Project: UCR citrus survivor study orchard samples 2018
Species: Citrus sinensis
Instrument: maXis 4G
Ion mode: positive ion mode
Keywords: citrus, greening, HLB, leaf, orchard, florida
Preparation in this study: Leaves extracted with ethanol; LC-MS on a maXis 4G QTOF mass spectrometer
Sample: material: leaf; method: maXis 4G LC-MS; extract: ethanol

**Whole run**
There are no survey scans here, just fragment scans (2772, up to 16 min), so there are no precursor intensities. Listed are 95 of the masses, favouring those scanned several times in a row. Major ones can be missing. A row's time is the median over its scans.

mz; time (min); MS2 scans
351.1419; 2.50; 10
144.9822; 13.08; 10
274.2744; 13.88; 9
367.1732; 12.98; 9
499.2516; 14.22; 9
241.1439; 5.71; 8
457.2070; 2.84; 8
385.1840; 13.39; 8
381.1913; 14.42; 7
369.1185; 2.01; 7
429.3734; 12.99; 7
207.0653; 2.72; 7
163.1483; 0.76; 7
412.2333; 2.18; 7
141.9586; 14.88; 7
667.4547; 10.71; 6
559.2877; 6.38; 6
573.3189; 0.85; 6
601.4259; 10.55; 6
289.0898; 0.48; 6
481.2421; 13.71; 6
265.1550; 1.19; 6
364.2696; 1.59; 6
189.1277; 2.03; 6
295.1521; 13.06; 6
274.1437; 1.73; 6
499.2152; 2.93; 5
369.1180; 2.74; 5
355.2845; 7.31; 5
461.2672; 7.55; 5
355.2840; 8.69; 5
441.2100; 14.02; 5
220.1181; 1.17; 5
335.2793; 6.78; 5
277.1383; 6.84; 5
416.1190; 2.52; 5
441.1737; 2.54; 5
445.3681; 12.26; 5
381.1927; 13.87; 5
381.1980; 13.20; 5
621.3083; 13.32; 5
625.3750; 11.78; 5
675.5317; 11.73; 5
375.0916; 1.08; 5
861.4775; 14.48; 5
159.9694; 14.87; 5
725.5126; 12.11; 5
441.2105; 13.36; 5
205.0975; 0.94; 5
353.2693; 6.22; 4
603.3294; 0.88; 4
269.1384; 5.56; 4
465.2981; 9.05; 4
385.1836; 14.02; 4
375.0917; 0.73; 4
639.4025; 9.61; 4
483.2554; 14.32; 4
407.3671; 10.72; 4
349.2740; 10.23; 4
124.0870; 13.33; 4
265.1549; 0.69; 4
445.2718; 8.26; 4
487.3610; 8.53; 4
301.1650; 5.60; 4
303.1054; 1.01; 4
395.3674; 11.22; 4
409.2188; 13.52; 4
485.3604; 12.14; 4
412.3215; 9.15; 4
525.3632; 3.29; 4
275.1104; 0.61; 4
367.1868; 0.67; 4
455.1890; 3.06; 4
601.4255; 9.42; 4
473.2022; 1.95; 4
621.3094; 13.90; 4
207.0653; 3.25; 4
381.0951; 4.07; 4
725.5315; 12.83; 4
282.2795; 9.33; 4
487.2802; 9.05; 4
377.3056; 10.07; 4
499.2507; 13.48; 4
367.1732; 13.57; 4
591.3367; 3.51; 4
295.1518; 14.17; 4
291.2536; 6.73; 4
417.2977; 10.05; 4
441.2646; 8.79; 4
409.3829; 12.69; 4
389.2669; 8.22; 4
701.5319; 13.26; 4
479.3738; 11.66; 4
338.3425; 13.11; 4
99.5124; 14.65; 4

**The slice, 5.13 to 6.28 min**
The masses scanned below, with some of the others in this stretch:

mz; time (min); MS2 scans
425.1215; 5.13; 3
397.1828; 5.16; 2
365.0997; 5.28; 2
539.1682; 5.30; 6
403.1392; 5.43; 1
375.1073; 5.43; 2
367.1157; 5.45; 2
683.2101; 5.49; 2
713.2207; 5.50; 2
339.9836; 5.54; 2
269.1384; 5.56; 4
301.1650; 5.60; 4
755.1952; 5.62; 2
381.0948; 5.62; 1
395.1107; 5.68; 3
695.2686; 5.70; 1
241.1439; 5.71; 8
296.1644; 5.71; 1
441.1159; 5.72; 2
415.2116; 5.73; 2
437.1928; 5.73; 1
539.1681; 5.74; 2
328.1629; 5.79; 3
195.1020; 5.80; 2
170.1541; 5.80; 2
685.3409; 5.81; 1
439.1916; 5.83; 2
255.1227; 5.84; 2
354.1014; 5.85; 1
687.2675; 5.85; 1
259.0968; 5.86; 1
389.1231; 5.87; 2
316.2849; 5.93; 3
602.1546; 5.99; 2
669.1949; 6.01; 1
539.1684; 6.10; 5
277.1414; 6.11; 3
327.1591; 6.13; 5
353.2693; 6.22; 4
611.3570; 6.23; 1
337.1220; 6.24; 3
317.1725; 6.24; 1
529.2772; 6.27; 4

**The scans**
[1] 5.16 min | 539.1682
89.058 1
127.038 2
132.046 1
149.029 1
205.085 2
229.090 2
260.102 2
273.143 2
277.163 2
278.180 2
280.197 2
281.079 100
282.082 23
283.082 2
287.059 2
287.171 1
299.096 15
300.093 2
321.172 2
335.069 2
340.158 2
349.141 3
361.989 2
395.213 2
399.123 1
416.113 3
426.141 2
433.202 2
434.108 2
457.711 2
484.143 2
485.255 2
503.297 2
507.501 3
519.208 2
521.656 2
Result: Composition C30H28NaO8+; not identified further. A better scan would help confirm this. (p = 0.97).
Peak assignments:
  m/z 281.079 C15H14NaO4+

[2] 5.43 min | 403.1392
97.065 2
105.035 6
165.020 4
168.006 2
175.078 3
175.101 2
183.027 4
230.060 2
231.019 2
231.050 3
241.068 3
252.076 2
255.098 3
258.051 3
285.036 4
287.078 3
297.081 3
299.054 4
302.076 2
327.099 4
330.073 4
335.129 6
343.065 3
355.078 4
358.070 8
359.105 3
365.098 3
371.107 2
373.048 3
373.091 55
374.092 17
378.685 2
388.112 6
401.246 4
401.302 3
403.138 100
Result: Ion C21H23O8+, likely [M+H]+ of C21H22O8; structure open. (p = 0.95). Likely class: Flavonoids.
Chance of each structure for C21H22O8 [M+H]+:
  Hexamethylquercetagetin, COc1ccc(-c2oc3cc(OC)c(OC)c(OC)c3c(=O)c2OC)cc1OC (0.07)
  Nobiletin, COc1ccc(-c2cc(=O)c3c(OC)c(OC)c(OC)c(OC)c3o2)cc1OC (0.05)
  COc1ccc(OC)c(-c2cc(=O)c3c(OC)c(OC)c(OC)c(OC)c3o2)c1 (0.04)
  none of these (0.84)
Peak assignments:
  m/z 403.138 C21H23O8+ precursor
  m/z 373.091 C19H17O8+ loss of C2H6
  m/z 299.054 C16H11O6+ loss of C5H12O2
  m/z 231.050 C9H11O7+ loss of C12H12O
  m/z 97.065 C6H9O+

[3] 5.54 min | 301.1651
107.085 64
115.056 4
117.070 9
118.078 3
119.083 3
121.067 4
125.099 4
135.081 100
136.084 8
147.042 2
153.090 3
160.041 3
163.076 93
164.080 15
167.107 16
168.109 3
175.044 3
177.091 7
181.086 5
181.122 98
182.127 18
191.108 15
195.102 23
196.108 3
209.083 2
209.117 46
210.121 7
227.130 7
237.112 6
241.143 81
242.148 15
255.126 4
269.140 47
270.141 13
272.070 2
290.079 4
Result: Ion C15H25O6+, likely [M+H]+ of C15H24O6; structure open. (p = 0.97).
Peak assignments:
  m/z 241.143 C13H21O4+ loss of C2H4O2
  m/z 237.112 C13H17O4+
  m/z 209.117 C12H17O3+ loss of C3H8O3
  m/z 195.102 C11H15O3+ loss of C4H10O3
  m/z 191.108 C12H15O2+
  m/z 181.122 C11H17O2+ loss of C4H8O4
  m/z 181.086 C10H13O3+ loss of C5H12O3
  m/z 167.107 C10H15O2+ loss of C5H10O4
  m/z 163.076 C10H11O2+
  m/z 135.081 C9H11O+ loss of C6H14O5
  m/z 117.070 C9H9+
  m/z 107.085 C8H11+ loss of C7H14O6

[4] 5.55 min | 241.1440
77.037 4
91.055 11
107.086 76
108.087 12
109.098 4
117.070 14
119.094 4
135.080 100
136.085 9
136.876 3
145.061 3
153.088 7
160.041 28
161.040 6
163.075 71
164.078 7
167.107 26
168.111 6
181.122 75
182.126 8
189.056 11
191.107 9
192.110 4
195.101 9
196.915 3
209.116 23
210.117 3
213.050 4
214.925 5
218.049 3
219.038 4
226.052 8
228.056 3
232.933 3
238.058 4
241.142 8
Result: Ion C13H21O4+, likely [M+H]+ of C13H20O4; structure open. (p = 0.93).
Peak assignments:
  m/z 241.142 C13H21O4+ precursor
  m/z 209.116 C12H17O3+ loss of CH4O
  m/z 195.101 C11H15O3+ loss of C2H6O
  m/z 191.107 C12H15O2+
  m/z 181.122 C11H17O2+ loss of C2H4O2
  m/z 167.107 C10H15O2+ loss of C3H6O2
  m/z 163.075 C10H11O2+
  m/z 135.080 C9H11O+ loss of C4H10O3
  m/z 117.070 C9H9+
  m/z 107.086 C8H11+ loss of C5H10O4
  m/z 91.055 C7H7+ loss of C6H14O4

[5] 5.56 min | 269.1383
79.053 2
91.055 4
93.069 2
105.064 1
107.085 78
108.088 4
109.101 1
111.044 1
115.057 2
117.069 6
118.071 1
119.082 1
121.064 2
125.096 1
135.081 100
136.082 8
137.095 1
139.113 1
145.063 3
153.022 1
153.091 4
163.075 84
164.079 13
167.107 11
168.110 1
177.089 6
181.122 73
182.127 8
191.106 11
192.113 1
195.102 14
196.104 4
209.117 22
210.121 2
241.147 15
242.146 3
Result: Composition C14H21O5+; not identified further. (p = 1.00).
Peak assignments:
  m/z 209.117 C12H17O3+ loss of C2H4O2
  m/z 195.102 C11H15O3+ loss of C3H6O2
  m/z 191.106 C12H15O2+ loss of C2H6O3
  m/z 181.122 C11H17O2+ loss of C3H4O3
  m/z 167.107 C10H15O2+ loss of C4H6O3
  m/z 163.075 C10H11O2+ loss of C4H10O3
  m/z 135.081 C9H11O+ loss of C5H10O4
  m/z 117.069 C9H9+ loss of C5H12O5
  m/z 107.085 C8H11+ loss of C6H10O5

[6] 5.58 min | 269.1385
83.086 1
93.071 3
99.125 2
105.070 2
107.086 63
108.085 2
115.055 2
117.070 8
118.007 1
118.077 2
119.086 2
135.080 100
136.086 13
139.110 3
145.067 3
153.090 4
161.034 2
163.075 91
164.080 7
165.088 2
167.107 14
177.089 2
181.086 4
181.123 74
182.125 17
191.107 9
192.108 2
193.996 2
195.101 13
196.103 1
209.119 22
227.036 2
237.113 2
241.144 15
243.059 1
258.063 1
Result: Composition C14H21O5+; not identified further. (p = 1.00).
Peak assignments:
  m/z 195.101 C11H15O3+ loss of C3H6O2
  m/z 191.107 C12H15O2+ loss of C2H6O3
  m/z 181.123 C11H17O2+ loss of C3H4O3
  m/z 167.107 C10H15O2+ loss of C4H6O3
  m/z 163.075 C10H11O2+ loss of C4H10O3
  m/z 135.080 C9H11O+ loss of C5H10O4
  m/z 117.070 C9H9+ loss of C5H12O5
  m/z 107.086 C8H11+ loss of C6H10O5

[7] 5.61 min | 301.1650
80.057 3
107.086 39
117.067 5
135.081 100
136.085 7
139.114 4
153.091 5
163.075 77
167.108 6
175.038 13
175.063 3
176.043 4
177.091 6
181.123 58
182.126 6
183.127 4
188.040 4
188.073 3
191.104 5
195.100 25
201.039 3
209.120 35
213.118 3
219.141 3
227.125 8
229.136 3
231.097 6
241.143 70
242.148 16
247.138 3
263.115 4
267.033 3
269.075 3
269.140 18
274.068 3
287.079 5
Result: Ion C15H25O6+, likely [M+H]+ of C15H24O6; structure open. (p = 0.95).
Peak assignments:
  m/z 241.143 C13H21O4+ loss of C2H4O2
  m/z 181.123 C11H17O2+ loss of C4H8O4
  m/z 163.075 C10H11O2+
  m/z 153.091 C9H13O2+ loss of C6H12O4
  m/z 135.081 C9H11O+ loss of C6H14O5
  m/z 107.086 C8H11+ loss of C7H14O6

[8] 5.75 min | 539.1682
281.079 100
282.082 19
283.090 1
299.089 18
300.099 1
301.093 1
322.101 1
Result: Composition C30H28NaO8+; not identified further. (p = 0.99).
Peak assignments:
  m/z 299.089 C15H16NaO5+
  m/z 281.079 C15H14NaO4+

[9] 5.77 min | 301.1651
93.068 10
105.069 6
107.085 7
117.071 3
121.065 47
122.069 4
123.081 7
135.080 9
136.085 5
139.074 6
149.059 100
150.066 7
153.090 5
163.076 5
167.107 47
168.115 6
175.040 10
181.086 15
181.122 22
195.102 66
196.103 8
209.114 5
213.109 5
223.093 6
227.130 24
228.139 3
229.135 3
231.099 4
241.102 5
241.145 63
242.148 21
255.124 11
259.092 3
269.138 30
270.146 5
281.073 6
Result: Ion C15H25O6+, likely [M+H]+ of C15H24O6; structure open. (p = 0.98).
Peak assignments:
  m/z 269.138 C14H21O5+ loss of CH4O
  m/z 195.102 C11H15O3+ loss of C4H10O3
  m/z 181.122 C11H17O2+ loss of C4H8O4
  m/z 181.086 C10H13O3+ loss of C5H12O3
  m/z 167.107 C10H15O2+ loss of C5H10O4
  m/z 163.076 C10H11O2+
  m/z 149.059 C9H9O2+
  m/z 135.080 C9H11O+ loss of C6H14O5
  m/z 123.081 C8H11O+ loss of C7H14O5
  m/z 121.065 C8H9O+ loss of C7H16O5
  m/z 107.085 C8H11+ loss of C7H14O6
  m/z 105.069 C8H9+ loss of C7H16O6

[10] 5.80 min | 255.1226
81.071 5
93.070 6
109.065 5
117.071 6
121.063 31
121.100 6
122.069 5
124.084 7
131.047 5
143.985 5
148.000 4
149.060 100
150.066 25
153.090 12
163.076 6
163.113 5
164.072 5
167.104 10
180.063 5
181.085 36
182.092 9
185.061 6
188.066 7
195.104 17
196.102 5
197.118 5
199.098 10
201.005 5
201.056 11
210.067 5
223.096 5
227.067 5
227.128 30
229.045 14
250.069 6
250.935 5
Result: Composition C13H19O5+; not identified further. (p = 0.93).
Peak assignments:
  m/z 227.128 C12H19O4+ loss of CO
  m/z 223.096 C12H15O4+ loss of CH4O
  m/z 197.118 C11H17O3+ loss of C2H2O2
  m/z 181.085 C10H13O3+ loss of C3H6O2
  m/z 163.076 C10H11O2+ loss of C3H8O3
  m/z 149.060 C9H9O2+ loss of C4H10O3
  m/z 109.065 C7H9O+ loss of C6H10O4
  m/z 93.070 C7H9+ loss of C6H10O5

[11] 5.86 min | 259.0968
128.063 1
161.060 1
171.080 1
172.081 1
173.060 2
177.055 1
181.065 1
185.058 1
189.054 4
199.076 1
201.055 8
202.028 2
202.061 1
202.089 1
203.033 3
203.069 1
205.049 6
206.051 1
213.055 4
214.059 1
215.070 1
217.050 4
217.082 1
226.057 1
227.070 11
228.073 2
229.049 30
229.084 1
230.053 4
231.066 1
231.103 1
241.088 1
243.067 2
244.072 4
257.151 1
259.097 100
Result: Composition C15H15O4+; not identified further. (p = 1.00).
Peak assignments:
  m/z 259.097 C15H15O4+ precursor
  m/z 229.049 C13H9O4+ loss of C2H6
  m/z 227.070 C14H11O3+ loss of CH4O
  m/z 217.050 C12H9O4+ loss of C3H6
  m/z 215.070 C13H11O3+ loss of C2H4O
  m/z 213.055 C13H9O3+ loss of C2H6O
  m/z 205.049 C11H9O4+ loss of C4H6
  m/z 201.055 C12H9O3+ loss of C3H6O
  m/z 199.076 C13H11O2+ loss of C2H4O2
  m/z 189.054 C11H9O3+ loss of C4H6O
  m/z 173.060 C11H9O2+ loss of C4H6O2
  m/z 161.060 C10H9O2+ loss of C5H6O2

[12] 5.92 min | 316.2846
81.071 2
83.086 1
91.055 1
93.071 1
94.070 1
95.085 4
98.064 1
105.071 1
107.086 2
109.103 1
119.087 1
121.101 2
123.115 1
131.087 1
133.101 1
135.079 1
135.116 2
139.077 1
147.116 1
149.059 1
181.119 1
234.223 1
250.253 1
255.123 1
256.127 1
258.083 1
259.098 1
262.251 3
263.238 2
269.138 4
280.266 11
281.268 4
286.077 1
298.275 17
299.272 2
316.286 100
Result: Composition C18H38NO3+; not identified further. (p = 0.98).
Peak assignments:
  m/z 316.286 C18H38NO3+ precursor
  m/z 298.275 C18H36NO2+ loss of H2O
  m/z 250.253 C17H32N+
  m/z 147.116 C11H15+
  m/z 135.116 C10H15+
  m/z 133.101 C10H13+
  m/z 121.101 C9H13+
  m/z 107.086 C8H11+
  m/z 95.085 C7H11+
  m/z 83.086 C6H11+
  m/z 81.071 C6H9+

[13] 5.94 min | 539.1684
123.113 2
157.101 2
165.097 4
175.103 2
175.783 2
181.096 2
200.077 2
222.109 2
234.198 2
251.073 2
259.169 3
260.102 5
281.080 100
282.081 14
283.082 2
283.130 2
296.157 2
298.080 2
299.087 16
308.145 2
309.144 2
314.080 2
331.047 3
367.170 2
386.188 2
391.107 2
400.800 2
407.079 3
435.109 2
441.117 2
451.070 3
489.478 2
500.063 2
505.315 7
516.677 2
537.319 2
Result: Composition C30H28NaO8+; not identified further. (p = 0.99).
Peak assignments:
  m/z 281.080 C17H13O4+

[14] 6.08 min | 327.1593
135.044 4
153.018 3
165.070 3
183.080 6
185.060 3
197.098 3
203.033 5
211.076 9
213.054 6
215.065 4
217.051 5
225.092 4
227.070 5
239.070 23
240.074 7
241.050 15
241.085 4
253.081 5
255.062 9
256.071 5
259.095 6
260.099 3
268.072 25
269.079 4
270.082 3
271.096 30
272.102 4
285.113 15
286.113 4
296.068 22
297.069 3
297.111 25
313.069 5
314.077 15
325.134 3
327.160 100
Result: Ion C20H23O4+, likely [M+H]+ of C20H22O4; structure open. (p = 0.96).
Chance of each structure for C20H22O4 [M+H]+:
  Dentatin, C=CC(C)(C)c1c2c(c(OC)c3ccc(=O)oc13)C=CC(C)(C)O2 (0.10)
  C=CC(C)(C)c1c(OC)c2c(c3ccc(=O)oc13)OC(C)(C)C=C2 (0.09)
  none of these (0.81)
Peak assignments:
  m/z 327.160 C20H23O4+ precursor
  m/z 297.111 C18H17O4+ loss of C2H6
  m/z 285.113 C17H17O4+ loss of C3H6
  m/z 271.096 C16H15O4+ loss of C4H8
  m/z 241.050 C14H9O4+ loss of C6H14
  m/z 239.070 C15H11O3+ loss of C5H12O
  m/z 227.070 C14H11O3+ loss of C6H12O
  m/z 213.054 C13H9O3+ loss of C7H14O
  m/z 211.076 C14H11O2+ loss of C6H12O2
  m/z 203.033 C11H7O4+ loss of C9H16
  m/z 185.060 C12H9O2+ loss of C8H14O2
  m/z 183.080 C13H11O+ loss of C7H12O3
  m/z 165.070 C13H9+ loss of C7H14O4
  m/z 153.018 C7H5O4+ loss of C13H18
  m/z 135.044 C8H7O2+ loss of C12H16O2

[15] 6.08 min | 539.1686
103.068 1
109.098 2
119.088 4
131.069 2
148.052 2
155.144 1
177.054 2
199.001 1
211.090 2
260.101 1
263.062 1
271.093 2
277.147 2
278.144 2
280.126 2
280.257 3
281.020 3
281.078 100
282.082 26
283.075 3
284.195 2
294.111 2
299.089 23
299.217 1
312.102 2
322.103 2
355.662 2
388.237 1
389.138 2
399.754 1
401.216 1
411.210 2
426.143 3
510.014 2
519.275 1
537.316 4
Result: Composition C30H28NaO8+; not identified further. (p = 0.99).
Peak assignments:
  m/z 299.089 C15H16NaO5+
  m/z 281.078 C15H14NaO4+

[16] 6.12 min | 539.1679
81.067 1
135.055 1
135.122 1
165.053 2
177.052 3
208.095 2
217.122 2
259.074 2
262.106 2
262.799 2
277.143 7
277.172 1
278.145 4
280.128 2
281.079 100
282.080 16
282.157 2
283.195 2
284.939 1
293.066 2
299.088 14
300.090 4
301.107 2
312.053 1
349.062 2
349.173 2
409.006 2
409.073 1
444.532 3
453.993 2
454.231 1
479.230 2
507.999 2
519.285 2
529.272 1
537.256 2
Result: Composition C30H28NaO8+; not identified further. (p = 0.99).
Peak assignments:
  m/z 299.088 C15H16NaO5+
  m/z 281.079 C15H14NaO4+
  m/z 277.143 C16H21O4+

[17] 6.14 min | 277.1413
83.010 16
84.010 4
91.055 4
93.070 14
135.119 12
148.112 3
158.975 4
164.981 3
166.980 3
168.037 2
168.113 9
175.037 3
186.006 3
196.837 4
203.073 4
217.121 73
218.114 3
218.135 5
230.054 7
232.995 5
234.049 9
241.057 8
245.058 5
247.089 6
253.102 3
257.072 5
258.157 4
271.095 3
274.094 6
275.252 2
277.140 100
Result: Composition C14H22NaO4+; not identified further. (p = 0.91).
Chance of each structure for C14H22O4 [M+Na]+:
  CCC1=CC(OC(C)=O)CC(C)(C)C1C(=O)OC (0.05)
  CC(=O)OCC1C(C)C=CC(C)C1COC(C)=O (0.04)
  CCC1(C)CC(OC(C)=O)C=C(C)C1C(=O)OC (0.04)
  none of these (0.87)
Peak assignments:
  m/z 277.140 C14H22NaO4+ precursor
  m/z 217.121 C12H18NaO2+ loss of C2H4O2
  m/z 175.037 C8H8NaO3+ loss of C6H14O
  m/z 93.070 C7H9+ loss of C7H13NaO4
  m/z 91.055 C7H7+ loss of C7H15NaO4
  m/z 83.010 C2H4NaO2+ loss of C12H18O2

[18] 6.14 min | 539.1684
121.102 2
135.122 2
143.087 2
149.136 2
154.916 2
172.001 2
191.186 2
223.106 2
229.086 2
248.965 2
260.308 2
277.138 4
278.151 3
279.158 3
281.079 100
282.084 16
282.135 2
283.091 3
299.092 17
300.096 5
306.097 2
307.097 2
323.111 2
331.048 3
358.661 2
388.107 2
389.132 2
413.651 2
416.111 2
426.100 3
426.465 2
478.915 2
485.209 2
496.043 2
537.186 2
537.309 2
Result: Composition C30H28NaO8+; not identified further. (p = 0.99).
Peak assignments:
  m/z 299.092 C17H15O5+
  m/z 281.079 C15H14NaO4+

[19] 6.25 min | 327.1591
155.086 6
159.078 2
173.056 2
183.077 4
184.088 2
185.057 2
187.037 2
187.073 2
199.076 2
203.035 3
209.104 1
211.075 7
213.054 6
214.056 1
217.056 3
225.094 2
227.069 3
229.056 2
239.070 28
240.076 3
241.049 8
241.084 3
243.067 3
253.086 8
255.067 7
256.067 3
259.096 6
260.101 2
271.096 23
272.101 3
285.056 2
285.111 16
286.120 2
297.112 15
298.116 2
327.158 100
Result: Ion C20H23O4+, likely [M+H]+ of C20H22O4; structure open. (p = 0.98).
Chance of each structure for C20H22O4 [M+H]+:
  Dentatin, C=CC(C)(C)c1c2c(c(OC)c3ccc(=O)oc13)C=CC(C)(C)O2 (0.29)
  C=CC(C)(C)c1c(OC)c2c(c3ccc(=O)oc13)OC(C)(C)C=C2 (0.17)
  none of these (0.54)
Peak assignments:
  m/z 327.158 C20H23O4+ precursor
  m/z 297.112 C18H17O4+ loss of C2H6
  m/z 285.111 C17H17O4+ loss of C3H6
  m/z 271.096 C16H15O4+ loss of C4H8
  m/z 259.096 C15H15O4+ loss of C5H8
  m/z 253.086 C16H13O3+ loss of C4H10O
  m/z 241.049 C14H9O4+ loss of C6H14
  m/z 239.070 C15H11O3+ loss of C5H12O
  m/z 213.054 C13H9O3+ loss of C7H14O
  m/z 211.075 C14H11O2+ loss of C6H12O2
  m/z 203.035 C11H7O4+ loss of C9H16
  m/z 199.076 C13H11O2+ loss of C7H12O2
  m/z 155.086 C12H11+ loss of C8H12O4

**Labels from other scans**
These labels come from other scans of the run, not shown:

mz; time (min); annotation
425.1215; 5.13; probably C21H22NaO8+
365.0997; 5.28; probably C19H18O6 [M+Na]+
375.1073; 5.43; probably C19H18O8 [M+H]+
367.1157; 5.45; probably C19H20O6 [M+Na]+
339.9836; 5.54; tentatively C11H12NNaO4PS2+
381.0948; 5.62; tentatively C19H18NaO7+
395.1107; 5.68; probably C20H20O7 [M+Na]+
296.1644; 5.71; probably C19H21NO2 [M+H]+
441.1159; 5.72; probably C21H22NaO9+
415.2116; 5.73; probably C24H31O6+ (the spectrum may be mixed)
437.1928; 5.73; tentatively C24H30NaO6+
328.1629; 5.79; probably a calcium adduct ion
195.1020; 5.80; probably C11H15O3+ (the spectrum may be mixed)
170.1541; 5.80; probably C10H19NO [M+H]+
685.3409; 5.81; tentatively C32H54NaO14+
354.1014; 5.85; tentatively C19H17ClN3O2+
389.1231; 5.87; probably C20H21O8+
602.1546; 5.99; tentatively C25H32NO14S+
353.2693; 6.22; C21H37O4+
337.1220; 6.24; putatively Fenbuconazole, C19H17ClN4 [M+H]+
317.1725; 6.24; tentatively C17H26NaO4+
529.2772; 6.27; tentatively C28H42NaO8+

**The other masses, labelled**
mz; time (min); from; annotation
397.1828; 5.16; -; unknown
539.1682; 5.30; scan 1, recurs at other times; probably C30H28NaO8+ (perhaps background, or a peak's tail)
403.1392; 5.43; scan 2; probably C21H22O8 [M+H]+
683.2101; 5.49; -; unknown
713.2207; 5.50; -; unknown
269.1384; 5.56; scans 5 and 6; C14H21O5+
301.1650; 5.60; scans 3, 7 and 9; probably C15H24O6 [M+H]+
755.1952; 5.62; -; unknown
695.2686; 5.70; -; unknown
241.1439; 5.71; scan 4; probably C13H20O4 [M+H]+
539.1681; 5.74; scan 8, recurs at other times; C30H28NaO8+ (perhaps background, or a peak's tail)
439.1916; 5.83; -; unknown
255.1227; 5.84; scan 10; C13H19O5+
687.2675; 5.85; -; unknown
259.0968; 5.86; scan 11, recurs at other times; C15H15O4+ (perhaps background, or a peak's tail)
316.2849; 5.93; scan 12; C18H38NO3+
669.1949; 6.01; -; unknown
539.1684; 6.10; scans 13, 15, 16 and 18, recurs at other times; C30H28NaO8+ (perhaps background, or a peak's tail)
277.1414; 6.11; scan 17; C14H22NaO4+
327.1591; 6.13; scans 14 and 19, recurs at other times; probably C20H22O4 [M+H]+ (perhaps background, or a peak's tail)
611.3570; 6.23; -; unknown